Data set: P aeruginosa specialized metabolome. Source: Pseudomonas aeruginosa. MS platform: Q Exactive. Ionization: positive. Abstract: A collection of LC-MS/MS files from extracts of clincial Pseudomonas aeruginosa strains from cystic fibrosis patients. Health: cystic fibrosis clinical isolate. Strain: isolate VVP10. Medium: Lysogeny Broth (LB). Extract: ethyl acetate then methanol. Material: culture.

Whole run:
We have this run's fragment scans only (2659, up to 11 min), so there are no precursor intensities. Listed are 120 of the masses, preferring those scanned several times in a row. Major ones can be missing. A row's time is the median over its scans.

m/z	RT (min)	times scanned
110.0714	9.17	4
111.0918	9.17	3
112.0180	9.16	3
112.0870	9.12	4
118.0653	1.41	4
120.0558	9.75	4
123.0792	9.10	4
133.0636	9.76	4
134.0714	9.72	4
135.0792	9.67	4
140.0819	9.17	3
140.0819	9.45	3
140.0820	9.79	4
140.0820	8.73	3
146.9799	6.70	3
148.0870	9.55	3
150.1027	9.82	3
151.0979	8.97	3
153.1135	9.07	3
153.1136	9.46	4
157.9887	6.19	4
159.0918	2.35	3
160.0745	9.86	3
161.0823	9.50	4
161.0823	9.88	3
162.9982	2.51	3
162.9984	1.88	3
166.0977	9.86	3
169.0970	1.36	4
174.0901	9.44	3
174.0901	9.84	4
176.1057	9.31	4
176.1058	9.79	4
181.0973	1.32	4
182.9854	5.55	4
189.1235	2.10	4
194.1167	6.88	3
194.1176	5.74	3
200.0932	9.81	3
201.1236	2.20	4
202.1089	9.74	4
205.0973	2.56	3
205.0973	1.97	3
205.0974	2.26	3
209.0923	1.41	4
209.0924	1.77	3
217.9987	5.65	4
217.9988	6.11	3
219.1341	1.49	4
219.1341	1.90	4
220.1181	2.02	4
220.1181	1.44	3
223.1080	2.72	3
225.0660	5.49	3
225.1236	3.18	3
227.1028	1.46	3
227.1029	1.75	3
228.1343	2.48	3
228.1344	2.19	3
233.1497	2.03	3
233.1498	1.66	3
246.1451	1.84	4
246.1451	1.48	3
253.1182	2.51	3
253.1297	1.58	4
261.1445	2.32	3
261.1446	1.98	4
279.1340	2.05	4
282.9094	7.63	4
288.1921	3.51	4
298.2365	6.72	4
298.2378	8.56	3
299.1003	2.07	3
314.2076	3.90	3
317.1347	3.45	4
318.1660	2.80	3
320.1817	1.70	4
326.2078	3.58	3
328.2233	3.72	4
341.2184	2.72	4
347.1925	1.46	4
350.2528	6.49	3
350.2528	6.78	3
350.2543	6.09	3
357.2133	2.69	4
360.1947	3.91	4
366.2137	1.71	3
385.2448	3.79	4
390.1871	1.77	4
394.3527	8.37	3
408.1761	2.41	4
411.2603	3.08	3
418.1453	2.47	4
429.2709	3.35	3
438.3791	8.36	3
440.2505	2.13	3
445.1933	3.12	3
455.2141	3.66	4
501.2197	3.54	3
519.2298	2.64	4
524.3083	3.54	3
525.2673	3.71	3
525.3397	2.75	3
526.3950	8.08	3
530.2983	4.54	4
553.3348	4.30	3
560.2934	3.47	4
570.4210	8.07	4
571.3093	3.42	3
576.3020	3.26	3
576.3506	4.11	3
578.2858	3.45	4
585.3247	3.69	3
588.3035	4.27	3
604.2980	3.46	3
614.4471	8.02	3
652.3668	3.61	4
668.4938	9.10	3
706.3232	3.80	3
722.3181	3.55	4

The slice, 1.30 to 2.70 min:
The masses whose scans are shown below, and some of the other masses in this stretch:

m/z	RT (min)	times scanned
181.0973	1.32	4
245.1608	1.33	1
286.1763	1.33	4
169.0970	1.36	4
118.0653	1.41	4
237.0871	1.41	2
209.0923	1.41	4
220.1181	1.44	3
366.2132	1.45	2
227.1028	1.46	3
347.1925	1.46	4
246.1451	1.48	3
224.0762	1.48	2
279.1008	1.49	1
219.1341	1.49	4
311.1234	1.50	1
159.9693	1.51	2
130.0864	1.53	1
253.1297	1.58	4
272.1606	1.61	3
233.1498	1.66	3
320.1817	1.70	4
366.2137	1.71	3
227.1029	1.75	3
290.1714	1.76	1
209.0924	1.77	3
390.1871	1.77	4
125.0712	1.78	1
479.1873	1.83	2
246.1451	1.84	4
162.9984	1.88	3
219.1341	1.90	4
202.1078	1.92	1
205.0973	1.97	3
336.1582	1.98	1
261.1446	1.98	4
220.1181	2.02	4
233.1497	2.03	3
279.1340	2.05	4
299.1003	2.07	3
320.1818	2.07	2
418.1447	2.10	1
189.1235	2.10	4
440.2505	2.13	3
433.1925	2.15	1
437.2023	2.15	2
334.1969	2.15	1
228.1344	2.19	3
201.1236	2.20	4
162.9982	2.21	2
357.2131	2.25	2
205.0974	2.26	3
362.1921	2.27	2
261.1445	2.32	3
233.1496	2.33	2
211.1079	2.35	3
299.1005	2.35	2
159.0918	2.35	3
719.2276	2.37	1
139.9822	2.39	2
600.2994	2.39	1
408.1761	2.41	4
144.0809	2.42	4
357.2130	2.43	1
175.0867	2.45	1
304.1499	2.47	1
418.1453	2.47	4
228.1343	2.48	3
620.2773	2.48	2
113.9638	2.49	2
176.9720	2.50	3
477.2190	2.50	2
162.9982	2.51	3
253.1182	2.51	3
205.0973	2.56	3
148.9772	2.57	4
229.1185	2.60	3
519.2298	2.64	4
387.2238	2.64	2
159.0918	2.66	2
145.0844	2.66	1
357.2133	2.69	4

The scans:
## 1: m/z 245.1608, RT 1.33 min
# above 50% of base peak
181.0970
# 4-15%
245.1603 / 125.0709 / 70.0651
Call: Ion C10H21N4O3+, likely [M+H]+ of C10H20N4O3; structure open. (p = 0.83).
Peak assignments: 245.1603 C10H21N4O3+ (precursor); 181.0970 C9H13N2O2+; 125.0709 C6H9N2O+; 70.0651 C4H8N+

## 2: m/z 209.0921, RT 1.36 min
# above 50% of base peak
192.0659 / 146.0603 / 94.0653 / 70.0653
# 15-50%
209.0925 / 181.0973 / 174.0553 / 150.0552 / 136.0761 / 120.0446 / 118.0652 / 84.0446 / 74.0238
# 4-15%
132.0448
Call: Level 3: C10H12N2O3 | [M+H]+ | Kynurenine or isomer | Nc1ccccc1C(=O)CC(N)C(=O)O.
Peak assignments: 209.0925 C10H13N2O3+ (precursor); 192.0659 C10H10NO3+ loss of NH3; 174.0553 C10H8NO2+ loss of H2O + NH3; 150.0552 C8H8NO2+ loss of C2H5NO; 146.0603 C9H8NO+ loss of CH5NO2; 136.0761 C8H10NO+ loss of C2H3NO2; 132.0448 C8H6NO+ loss of C2H7NO2; 120.0446 C7H6NO+ loss of C3H7NO2; 118.0652 C8H8N+ loss of C2H5NO3; 94.0653 C6H8N+; 74.0238 C2H4NO2+

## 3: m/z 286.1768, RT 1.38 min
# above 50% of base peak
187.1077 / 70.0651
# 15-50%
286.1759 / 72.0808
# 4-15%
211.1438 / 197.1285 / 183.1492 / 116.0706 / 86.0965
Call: Tentatively Val-Pro-Ala, CC(NC(=O)C1CCCN1C(=O)C(N)C(C)C)C(=O)O or a related isomer (C13H23N3O4, [M+H]+). (p = 0.50).
Peak assignments: 286.1759 C13H24N3O4+ (precursor); 211.1438 C11H19N2O2+ loss of C2H5NO2; 197.1285 C10H17N2O2+ loss of C3H7NO2; 187.1077 C8H15N2O3+ loss of C5H9NO; 183.1492 C10H19N2O+; 116.0706 C5H10NO2+; 86.0965 C5H12N+; 72.0808 C4H10N+; 70.0651 C4H8N+

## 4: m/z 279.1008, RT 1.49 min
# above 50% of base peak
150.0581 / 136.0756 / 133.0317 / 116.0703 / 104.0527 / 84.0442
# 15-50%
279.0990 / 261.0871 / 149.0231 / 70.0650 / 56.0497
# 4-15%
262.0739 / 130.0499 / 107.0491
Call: [M+H]+ of C10H18N2O5S; best candidate, uncertain: gamma-Glutamylmethionine, CSCCC(NC(=O)CCC(N)C(=O)O)C(=O)O. (p = 0.58).
Ranked candidates for C10H18N2O5S [M+H]+: gamma-Glutamylmethionine, CSCCC(NC(=O)CCC(N)C(=O)O)C(=O)O: 0.58; none of these: 0.42
Peak assignments: 279.0990 C10H19N2O5S+ (precursor); 262.0739 C10H16NO5S+ loss of NH3; 150.0581 C5H12NO2S+; 149.0231 C8H5O3+; 136.0756 C8H10NO+; 133.0317 C5H9O2S+; 130.0499 C5H8NO3+; 116.0703 C5H10NO2+; 107.0491 C7H7O+; 104.0527 C4H10NS+; 84.0442 C4H6NO+; 70.0650 C4H8N+; 56.0497 C3H6N+

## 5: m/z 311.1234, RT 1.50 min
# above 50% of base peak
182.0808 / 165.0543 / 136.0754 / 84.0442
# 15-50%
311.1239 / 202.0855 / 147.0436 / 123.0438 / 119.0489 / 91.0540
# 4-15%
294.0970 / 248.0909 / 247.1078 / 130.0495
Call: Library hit: Glutamyltyrosine; C14H18N2O6; [M+H]+; NC(CCC(=O)NC(Cc1ccc(O)cc1)C(=O)O)C(=O)O. Stereochemistry is not determined.
Peak assignments: 311.1239 C14H19N2O6+ (precursor); 294.0970 C14H16NO6+ loss of NH3; 248.0909 C13H14NO4+ loss of CH5NO2; 202.0855 C12H12NO2+; 182.0808 C9H12NO3+; 165.0543 C9H9O3+; 147.0436 C9H7O2+; 136.0754 C8H10NO+ tyrosine immonium; 130.0495 C5H8NO3+; 123.0438 C7H7O2+; 119.0489 C8H7O+; 91.0540 C7H7+ benzyl/tropylium; 84.0442 C4H6NO+

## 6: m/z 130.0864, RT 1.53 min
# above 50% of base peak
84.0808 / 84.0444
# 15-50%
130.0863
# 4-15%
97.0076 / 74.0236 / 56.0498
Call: Composition C6H12NO2+; not identified further. (p = 1.00).
Peak assignments: 130.0863 C6H12NO2+ (precursor); 84.0808 C5H10N+ loss of CH2O2; 84.0444 C4H6NO+ loss of C2H6O; 74.0236 C2H4NO2+ loss of C4H8; 56.0498 C3H6N+ loss of C3H6O2

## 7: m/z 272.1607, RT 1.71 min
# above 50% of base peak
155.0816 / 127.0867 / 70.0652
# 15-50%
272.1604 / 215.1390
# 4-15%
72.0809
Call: Composition C12H22N3O4+; not identified further. (p = 1.00).
Peak assignments: 272.1604 C12H22N3O4+ (precursor); 215.1390 C10H19N2O3+ loss of C2H3NO; 155.0816 C7H11N2O2+; 127.0867 C6H11N2O+; 72.0809 C4H10N+; 70.0652 C4H8N+

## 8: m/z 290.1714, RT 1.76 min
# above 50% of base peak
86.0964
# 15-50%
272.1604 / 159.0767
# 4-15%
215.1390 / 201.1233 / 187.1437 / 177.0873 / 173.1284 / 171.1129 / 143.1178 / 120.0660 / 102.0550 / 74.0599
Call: Ion C12H24N3O5+, likely [M+H]+ of C12H23N3O5; structure open. (p = 0.95).
Ranked candidates for C12H23N3O5 [M+H]+: Ile-Ser-Ala, CCC(C)C(N)C(=O)NC(CO)C(=O)NC(C)C(=O)O: 0.46; Leu-Ser-Ala, CC(C)CC(N)C(=O)NC(CO)C(=O)NC(C)C(=O)O: 0.09; none of these: 0.45
Peak assignments: 272.1604 C12H22N3O4+ loss of H2O; 215.1390 C10H19N2O3+ loss of C2H5NO2; 201.1233 C9H17N2O3+ loss of C3H7NO2; 187.1437 C9H19N2O2+; 177.0873 C6H13N2O4+; 173.1284 C8H17N2O2+; 171.1129 C8H15N2O2+; 159.0767 C6H11N2O3+; 143.1178 C7H15N2O+; 120.0660 C4H10NO3+; 102.0550 C4H8NO2+; 86.0964 C5H12N+; 74.0599 C3H8NO+

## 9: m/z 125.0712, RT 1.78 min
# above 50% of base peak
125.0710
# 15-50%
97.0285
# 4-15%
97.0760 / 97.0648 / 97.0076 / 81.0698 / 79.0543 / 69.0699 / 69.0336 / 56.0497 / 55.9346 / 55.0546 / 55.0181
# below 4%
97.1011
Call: Ion C6H9N2O+, likely [M+H]+ of C6H8N2O; structure open.

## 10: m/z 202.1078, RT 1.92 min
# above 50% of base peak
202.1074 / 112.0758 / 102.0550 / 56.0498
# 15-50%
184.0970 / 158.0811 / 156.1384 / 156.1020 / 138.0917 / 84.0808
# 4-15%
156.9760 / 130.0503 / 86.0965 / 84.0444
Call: Composition C9H16NO4+; not identified further. (p = 0.99).
Peak assignments: 202.1074 C9H16NO4+ (precursor); 184.0970 C9H14NO3+ loss of H2O; 158.0811 C7H12NO3+ loss of C2H4O; 156.1020 C8H14NO2+ loss of CH2O2; 138.0917 C8H12NO+ loss of CH2O2 + H2O; 130.0503 C5H8NO3+ loss of C4H8O; 112.0758 C6H10NO+ loss of C3H6O3; 102.0550 C4H8NO2+; 86.0965 C5H12N+; 84.0808 C5H10N+; 84.0444 C4H6NO+; 56.0498 C3H6N+

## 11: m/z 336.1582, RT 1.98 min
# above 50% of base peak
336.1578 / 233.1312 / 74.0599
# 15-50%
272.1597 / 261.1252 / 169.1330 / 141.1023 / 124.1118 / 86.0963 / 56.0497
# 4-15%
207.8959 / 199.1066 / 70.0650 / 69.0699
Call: Ion C13H26N3O5S+, likely [M+H]+ of C13H25N3O5S; structure open. (p = 0.96).
Peak assignments: 336.1578 C13H26N3O5S+ (precursor); 272.1597 C12H22N3O4+ loss of CH4OS; 233.1312 C10H21N2O2S+; 169.1330 C9H17N2O+; 141.1023 C7H13N2O+; 124.1118 C8H14N+; 86.0963 C5H12N+; 74.0599 C3H8NO+; 70.0650 C4H8N+; 69.0699 C5H9+; 56.0497 C3H6N+

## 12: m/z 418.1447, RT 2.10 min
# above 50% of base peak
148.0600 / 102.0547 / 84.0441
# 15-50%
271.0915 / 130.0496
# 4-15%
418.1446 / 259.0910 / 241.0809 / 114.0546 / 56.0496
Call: Ion C16H24N3O10+, likely [M+H]+ of C16H23N3O10; structure open. (p = 0.80).
Peak assignments: 418.1446 C16H24N3O10+ (precursor); 271.0915 C11H15N2O6+; 241.0809 C10H13N2O5+; 148.0600 C5H10NO4+; 130.0496 C5H8NO3+; 114.0546 C5H8NO2+; 102.0547 C4H8NO2+; 84.0441 C4H6NO+; 56.0496 C3H6N+

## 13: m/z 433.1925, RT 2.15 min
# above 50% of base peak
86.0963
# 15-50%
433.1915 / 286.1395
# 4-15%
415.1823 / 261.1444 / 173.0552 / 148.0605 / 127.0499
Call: Ion C17H29N4O9+, likely [M+H]+ of C17H28N4O9; structure open. (p = 0.99).
Ranked candidates for C17H28N4O9 [M+H]+: CC(C)CC(NC(=O)C(CC(=O)O)NC(=O)CN)C(=O)NC(CCC(=O)O)C(=O)O (in silico): 0.19; none of these: 0.81
Peak assignments: 433.1915 C17H29N4O9+ (precursor); 415.1823 C17H27N4O8+ loss of H2O; 286.1395 C12H20N3O5+; 261.1444 C11H21N2O5+; 173.0552 C6H9N2O4+; 148.0605 C5H10NO4+; 127.0499 C5H7N2O2+; 86.0963 C5H12N+

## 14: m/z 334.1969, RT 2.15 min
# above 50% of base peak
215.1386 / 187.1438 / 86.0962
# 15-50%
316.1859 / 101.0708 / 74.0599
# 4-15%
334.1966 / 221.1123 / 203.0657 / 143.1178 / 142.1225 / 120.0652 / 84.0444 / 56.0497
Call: Ion C14H28N3O6+, likely [M+H]+ of C14H27N3O6; structure open. (p = 0.98).
Ranked candidates for C14H27N3O6 [M+H]+: Thr-Leu-Thr, CC(C)CC(NC(=O)C(N)C(C)O)C(=O)NC(C(=O)O)C(C)O: 0.19; Thr-Ile-Thr, CCC(C)C(NC(=O)C(N)C(C)O)C(=O)NC(C(=O)O)C(C)O: 0.11; none of these: 0.70
Peak assignments: 334.1966 C14H28N3O6+ (precursor); 316.1859 C14H26N3O5+ loss of H2O; 221.1123 C8H17N2O5+; 215.1386 C10H19N2O3+; 203.0657 C7H11N2O5+; 187.1438 C9H19N2O2+; 143.1178 C7H15N2O+; 142.1225 C8H16NO+; 120.0652 C4H10NO3+; 101.0708 C4H9N2O+; 86.0962 C5H12N+; 84.0444 C4H6NO+; 74.0599 C3H8NO+; 56.0497 C3H6N+

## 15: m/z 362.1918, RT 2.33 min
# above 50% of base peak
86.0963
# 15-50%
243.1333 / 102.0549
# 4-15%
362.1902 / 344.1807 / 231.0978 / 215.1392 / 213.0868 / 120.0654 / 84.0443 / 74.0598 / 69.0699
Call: Ion C15H28N3O7+, likely [M+H]+ of C15H27N3O7; structure open. (p = 0.99). Likely class: Polypeptides.
Ranked candidates for C15H27N3O7 [M+H]+: Ile-Glu-Thr, CCC(C)C(N)C(=O)NC(CCC(=O)O)C(=O)NC(C(=O)O)C(C)O: 0.25; Leu-Glu-Thr, CC(C)CC(N)C(=O)NC(CCC(=O)O)C(=O)NC(C(=O)O)C(C)O: 0.05; none of these: 0.70
Peak assignments: 362.1902 C15H28N3O7+ (precursor); 344.1807 C15H26N3O6+ loss of H2O; 243.1333 C11H19N2O4+; 231.0978 C9H15N2O5+; 215.1392 C10H19N2O3+; 213.0868 C9H13N2O4+; 120.0654 C4H10NO3+; 102.0549 C4H8NO2+; 86.0963 C5H12N+; 84.0443 C4H6NO+; 74.0598 C3H8NO+; 69.0699 C5H9+

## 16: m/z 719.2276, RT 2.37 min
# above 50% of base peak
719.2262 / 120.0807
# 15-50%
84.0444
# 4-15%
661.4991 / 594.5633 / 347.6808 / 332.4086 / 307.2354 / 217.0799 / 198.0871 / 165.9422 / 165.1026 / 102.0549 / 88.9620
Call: Formula only (level 4): C32H38BrF3N8O3, [M+H]+.
Peak assignments: 719.2262 C32H39BrF3N8O3+ (precursor); 198.0871 C8H12N3O3+; 120.0807 C8H10N+; 102.0549 C4H8NO2+; 84.0444 C4H6NO+

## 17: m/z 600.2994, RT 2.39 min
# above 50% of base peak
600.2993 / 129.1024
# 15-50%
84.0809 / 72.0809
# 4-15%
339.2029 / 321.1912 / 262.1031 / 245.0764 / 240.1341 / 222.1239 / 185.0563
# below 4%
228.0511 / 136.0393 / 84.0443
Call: Ion C25H42N7O10+, likely [M+H]+ of C25H41N7O10; structure open. (p = 0.93). Likely class: Peptidomimetics.
Ranked candidates for C25H41N7O10 [M+H]+: CC(C)C(NC(=O)C(CCCCN)NC(=O)C1CCC(=O)N1)C(=O)NC(CC(N)=O)C(=O)NC(CCC(=O)O)C(=O)O (in silico): 0.18; none of these: 0.82
Peak assignments: 600.2993 C25H42N7O10+ (precursor); 339.2029 C16H27N4O4+; 262.1031 C9H16N3O6+; 245.0764 C9H13N2O6+; 240.1341 C11H18N3O3+; 222.1239 C11H16N3O2+; 136.0393 C7H6NO2+; 129.1024 C6H13N2O+; 84.0809 C5H10N+; 84.0443 C4H6NO+; 72.0809 C4H10N+

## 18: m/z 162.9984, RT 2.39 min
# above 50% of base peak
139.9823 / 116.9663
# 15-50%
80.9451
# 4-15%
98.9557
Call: Likely inorganic or metal-containing ion. (p = 0.80)

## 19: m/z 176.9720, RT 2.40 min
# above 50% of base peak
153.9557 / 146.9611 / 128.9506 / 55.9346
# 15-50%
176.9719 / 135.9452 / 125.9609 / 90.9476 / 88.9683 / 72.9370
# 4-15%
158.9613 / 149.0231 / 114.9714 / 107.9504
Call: Likely inorganic or metal-containing ion. (p = 0.80)

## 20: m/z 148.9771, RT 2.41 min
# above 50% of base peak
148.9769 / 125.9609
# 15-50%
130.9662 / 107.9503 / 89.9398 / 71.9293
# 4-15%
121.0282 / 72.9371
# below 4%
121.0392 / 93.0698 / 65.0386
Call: Likely inorganic or metal-containing ion. (p = 0.80)

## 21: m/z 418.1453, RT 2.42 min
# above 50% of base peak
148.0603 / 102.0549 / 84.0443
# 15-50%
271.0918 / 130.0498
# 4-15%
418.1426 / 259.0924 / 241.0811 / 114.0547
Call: Ion C16H24N3O10+, likely [M+H]+ of C16H23N3O10; structure open. (p = 0.80).
Peak assignments: 418.1426 C16H24N3O10+ (precursor); 271.0918 C11H15N2O6+; 259.0924 C10H15N2O6+; 241.0811 C10H13N2O5+; 148.0603 C5H10NO4+; 130.0498 C5H8NO3+; 114.0547 C5H8NO2+; 102.0549 C4H8NO2+; 84.0443 C4H6NO+

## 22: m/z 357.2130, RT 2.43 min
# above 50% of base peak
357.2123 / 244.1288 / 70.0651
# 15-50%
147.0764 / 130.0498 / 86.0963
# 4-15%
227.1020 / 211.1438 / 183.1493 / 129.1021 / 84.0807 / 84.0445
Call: Ion C16H29N4O5+, likely [M+H]+ of C16H28N4O5; structure open. (p = 1.00).
Ranked candidates for C16H28N4O5 [M+H]+: Leu-Pro-Gln, CC(C)CC(N)C(=O)N1CCCC1C(=O)NC(CCC(N)=O)C(=O)O: 0.24; Ile-Pro-Gln, CCC(C)C(N)C(=O)N1CCCC1C(=O)NC(CCC(N)=O)C(=O)O: 0.15; none of these: 0.61
Peak assignments: 357.2123 C16H29N4O5+ (precursor); 244.1288 C10H18N3O4+; 227.1020 C10H15N2O4+; 211.1438 C11H19N2O2+; 183.1493 C10H19N2O+; 147.0764 C5H11N2O3+; 130.0498 C5H8NO3+; 129.1021 C6H13N2O+; 86.0963 C5H12N+; 84.0807 C5H10N+; 84.0445 C4H6NO+; 70.0651 C4H8N+

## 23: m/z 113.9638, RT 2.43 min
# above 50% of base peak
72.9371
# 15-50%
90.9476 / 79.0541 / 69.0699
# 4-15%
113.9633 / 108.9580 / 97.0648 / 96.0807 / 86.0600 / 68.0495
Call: Likely iron adduct ion: FeC2H4NO+. (p = 0.97)

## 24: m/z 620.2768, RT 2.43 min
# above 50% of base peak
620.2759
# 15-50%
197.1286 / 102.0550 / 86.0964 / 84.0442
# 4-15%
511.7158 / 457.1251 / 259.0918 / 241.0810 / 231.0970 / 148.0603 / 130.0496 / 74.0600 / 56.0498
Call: Ion C25H42N5O13+, likely [M+H]+ of C25H41N5O13; structure open. (p = 0.89). Likely class: Polypeptides. A better scan would help confirm this.
Ranked candidates for C25H41N5O13 [M+H]+: CC(C)CC(N)C(=O)NC(C(=O)NC(CCC(=O)O)C(=O)NC(CCC(=O)O)C(=O)NC(CCC(=O)O)C(=O)O)C(C)O (in silico): 0.08; CCC(C)C(N)C(=O)NC(C(=O)NC(CCC(=O)O)C(=O)NC(CCC(=O)O)C(=O)NC(CCC(=O)O)C(=O)O)C(C)O (in silico): 0.03; none of these: 0.89
Peak assignments: 620.2759 C25H42N5O13+ (precursor); 259.0918 C10H15N2O6+; 241.0810 C10H13N2O5+; 231.0970 C9H15N2O5+; 197.1286 C10H17N2O2+; 148.0603 C5H10NO4+; 130.0496 C5H8NO3+; 102.0550 C4H8NO2+; 86.0964 C5H12N+; 84.0442 C4H6NO+; 74.0600 C3H8NO+; 56.0498 C3H6N+

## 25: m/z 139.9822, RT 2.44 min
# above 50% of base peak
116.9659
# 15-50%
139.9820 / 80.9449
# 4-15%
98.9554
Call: Likely inorganic or metal-containing ion. (p = 0.65)

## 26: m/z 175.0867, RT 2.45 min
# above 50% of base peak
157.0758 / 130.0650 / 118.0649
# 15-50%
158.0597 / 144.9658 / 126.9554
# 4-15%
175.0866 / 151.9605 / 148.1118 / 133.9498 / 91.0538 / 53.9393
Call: Composition C10H11N2O+; not identified further. May be an in-source fragment. (p = 1.00).
Peak assignments: 175.0866 C10H11N2O+ (precursor); 158.0597 C10H8NO+ loss of NH3; 157.0758 C10H9N2+ loss of H2O; 130.0650 C9H8N+ loss of CH3NO; 118.0649 C8H8N+ loss of C2H3NO; 91.0538 C7H7+ loss of C3H4N2O

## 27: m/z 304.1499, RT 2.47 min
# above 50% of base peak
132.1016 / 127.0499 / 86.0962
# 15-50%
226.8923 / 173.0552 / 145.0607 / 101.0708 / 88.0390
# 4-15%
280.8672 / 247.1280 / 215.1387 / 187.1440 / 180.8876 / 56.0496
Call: Ion C12H22N3O6+, likely [M+H]+ of C12H21N3O6; structure open. (p = 0.97).
Ranked candidates for C12H21N3O6 [M+H]+: Gly-Asp-Leu, CC(C)CC(NC(=O)C(CC(=O)O)NC(=O)CN)C(=O)O: 0.11; Gly-Asp-Ile, CCC(C)C(NC(=O)C(CC(=O)O)NC(=O)CN)C(=O)O: 0.11; none of these: 0.78
Peak assignments: 247.1280 C10H19N2O5+ loss of C2H3NO; 215.1387 C10H19N2O3+ loss of C2H3NO3; 187.1440 C9H19N2O2+; 173.0552 C6H9N2O4+; 145.0607 C5H9N2O3+; 132.1016 C6H14NO2+; 127.0499 C5H7N2O2+; 101.0708 C4H9N2O+; 88.0390 C3H6NO2+; 86.0962 C5H12N+; 56.0496 C3H6N+

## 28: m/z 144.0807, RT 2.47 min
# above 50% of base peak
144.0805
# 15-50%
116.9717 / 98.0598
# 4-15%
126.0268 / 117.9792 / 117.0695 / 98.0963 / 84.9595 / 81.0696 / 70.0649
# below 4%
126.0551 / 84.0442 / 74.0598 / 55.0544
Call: Best ion formula, uncertain: C10H10N+. May be an in-source fragment.

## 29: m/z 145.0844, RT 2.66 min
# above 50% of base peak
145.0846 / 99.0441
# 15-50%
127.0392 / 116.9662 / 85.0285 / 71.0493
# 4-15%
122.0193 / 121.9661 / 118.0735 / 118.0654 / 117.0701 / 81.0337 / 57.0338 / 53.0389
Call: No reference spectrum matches. No confident formula. Precursor loses HCN to 118.0735. By mass alone: 99.0441 C5H7O2+, 85.0285 C4H5O2+, 71.0493 C4H7O+, 57.0338 C3H5O+, 53.0389 C4H5+.

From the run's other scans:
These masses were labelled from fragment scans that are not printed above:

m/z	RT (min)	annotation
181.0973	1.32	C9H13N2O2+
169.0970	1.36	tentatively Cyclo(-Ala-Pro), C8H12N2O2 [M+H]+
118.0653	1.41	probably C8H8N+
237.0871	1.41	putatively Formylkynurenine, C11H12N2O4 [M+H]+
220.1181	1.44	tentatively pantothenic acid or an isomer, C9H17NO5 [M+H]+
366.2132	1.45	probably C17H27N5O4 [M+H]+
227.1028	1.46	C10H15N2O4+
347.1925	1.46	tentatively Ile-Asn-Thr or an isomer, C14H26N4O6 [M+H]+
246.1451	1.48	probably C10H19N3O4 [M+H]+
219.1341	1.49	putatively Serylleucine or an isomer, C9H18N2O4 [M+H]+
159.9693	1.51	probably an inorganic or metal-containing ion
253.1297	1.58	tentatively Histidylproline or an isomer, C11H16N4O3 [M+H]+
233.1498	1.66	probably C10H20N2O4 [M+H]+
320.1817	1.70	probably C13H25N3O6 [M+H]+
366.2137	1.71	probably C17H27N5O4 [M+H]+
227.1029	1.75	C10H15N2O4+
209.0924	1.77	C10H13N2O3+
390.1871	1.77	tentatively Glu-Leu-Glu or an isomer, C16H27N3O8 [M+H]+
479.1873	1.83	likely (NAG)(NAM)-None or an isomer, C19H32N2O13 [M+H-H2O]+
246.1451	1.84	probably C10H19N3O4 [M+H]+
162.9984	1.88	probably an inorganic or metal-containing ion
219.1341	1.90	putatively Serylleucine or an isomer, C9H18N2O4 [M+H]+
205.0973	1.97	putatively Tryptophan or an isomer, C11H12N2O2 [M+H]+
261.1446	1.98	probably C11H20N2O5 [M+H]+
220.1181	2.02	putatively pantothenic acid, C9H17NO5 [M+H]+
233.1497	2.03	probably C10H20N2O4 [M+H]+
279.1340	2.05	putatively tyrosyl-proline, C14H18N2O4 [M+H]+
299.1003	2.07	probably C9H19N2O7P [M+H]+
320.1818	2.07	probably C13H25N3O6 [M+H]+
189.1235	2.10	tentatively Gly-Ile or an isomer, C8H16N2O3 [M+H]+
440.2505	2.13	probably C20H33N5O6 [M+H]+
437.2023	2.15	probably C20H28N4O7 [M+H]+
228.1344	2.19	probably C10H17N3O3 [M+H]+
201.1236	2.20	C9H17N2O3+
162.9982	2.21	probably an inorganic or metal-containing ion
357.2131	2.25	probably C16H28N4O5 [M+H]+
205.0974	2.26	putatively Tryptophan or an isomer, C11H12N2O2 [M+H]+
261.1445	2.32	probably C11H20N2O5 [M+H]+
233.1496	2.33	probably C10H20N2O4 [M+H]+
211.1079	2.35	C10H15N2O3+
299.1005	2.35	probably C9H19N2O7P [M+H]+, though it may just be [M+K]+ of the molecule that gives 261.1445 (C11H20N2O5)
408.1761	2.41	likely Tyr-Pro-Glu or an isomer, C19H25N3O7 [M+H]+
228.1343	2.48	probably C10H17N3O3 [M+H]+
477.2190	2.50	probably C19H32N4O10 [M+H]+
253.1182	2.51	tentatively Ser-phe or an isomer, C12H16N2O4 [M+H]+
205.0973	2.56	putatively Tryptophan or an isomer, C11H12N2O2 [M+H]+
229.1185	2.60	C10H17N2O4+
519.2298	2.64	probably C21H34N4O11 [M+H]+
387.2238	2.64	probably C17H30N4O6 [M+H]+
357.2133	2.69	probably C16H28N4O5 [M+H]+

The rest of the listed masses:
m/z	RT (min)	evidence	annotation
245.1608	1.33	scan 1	probably C10H20N4O3 [M+H]+
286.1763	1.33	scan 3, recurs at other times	tentatively Val-Pro-Ala or an isomer, C13H23N3O4 [M+H]+ (perhaps background, or a peak's tail)
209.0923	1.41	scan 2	tentatively Kynurenine or an isomer, C10H12N2O3 [M+H]+
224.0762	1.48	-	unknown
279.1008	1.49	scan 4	tentatively gamma-Glutamylmethionine, C10H18N2O5S [M+H]+
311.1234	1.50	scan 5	putatively Glutamyltyrosine, C14H18N2O6 [M+H]+
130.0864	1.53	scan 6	C6H12NO2+
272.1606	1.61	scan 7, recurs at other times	C12H22N3O4+ (perhaps background, or a peak's tail)
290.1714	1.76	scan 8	probably C12H23N3O5 [M+H]+
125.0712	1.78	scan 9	probably C6H8N2O [M+H]+
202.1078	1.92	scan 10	C9H16NO4+
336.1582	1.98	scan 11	probably C13H25N3O5S [M+H]+
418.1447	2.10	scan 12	probably C16H23N3O10 [M+H]+
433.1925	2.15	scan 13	probably C17H28N4O9 [M+H]+
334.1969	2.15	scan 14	probably C14H27N3O6 [M+H]+
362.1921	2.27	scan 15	probably C15H27N3O7 [M+H]+
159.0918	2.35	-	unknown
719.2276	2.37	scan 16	probably C32H38BrF3N8O3 [M+H]+
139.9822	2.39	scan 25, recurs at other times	probably an inorganic or metal-containing ion (perhaps background, or a peak's tail)
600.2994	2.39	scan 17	probably C25H41N7O10 [M+H]+
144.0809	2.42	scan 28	tentatively C10H10N+
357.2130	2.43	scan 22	probably C16H28N4O5 [M+H]+
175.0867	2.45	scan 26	C10H11N2O+
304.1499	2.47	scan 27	probably C12H21N3O6 [M+H]+
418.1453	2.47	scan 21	probably C16H23N3O10 [M+H]+
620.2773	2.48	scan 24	probably C25H41N5O13 [M+H]+
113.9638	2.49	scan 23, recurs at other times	probably an iron adduct ion (perhaps background, or a peak's tail)
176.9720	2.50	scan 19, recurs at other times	probably an inorganic or metal-containing ion (perhaps background, or a peak's tail)
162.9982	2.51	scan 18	probably an inorganic or metal-containing ion
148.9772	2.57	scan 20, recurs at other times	probably an inorganic or metal-containing ion (perhaps background, or a peak's tail)
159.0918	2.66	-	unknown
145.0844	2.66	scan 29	unknown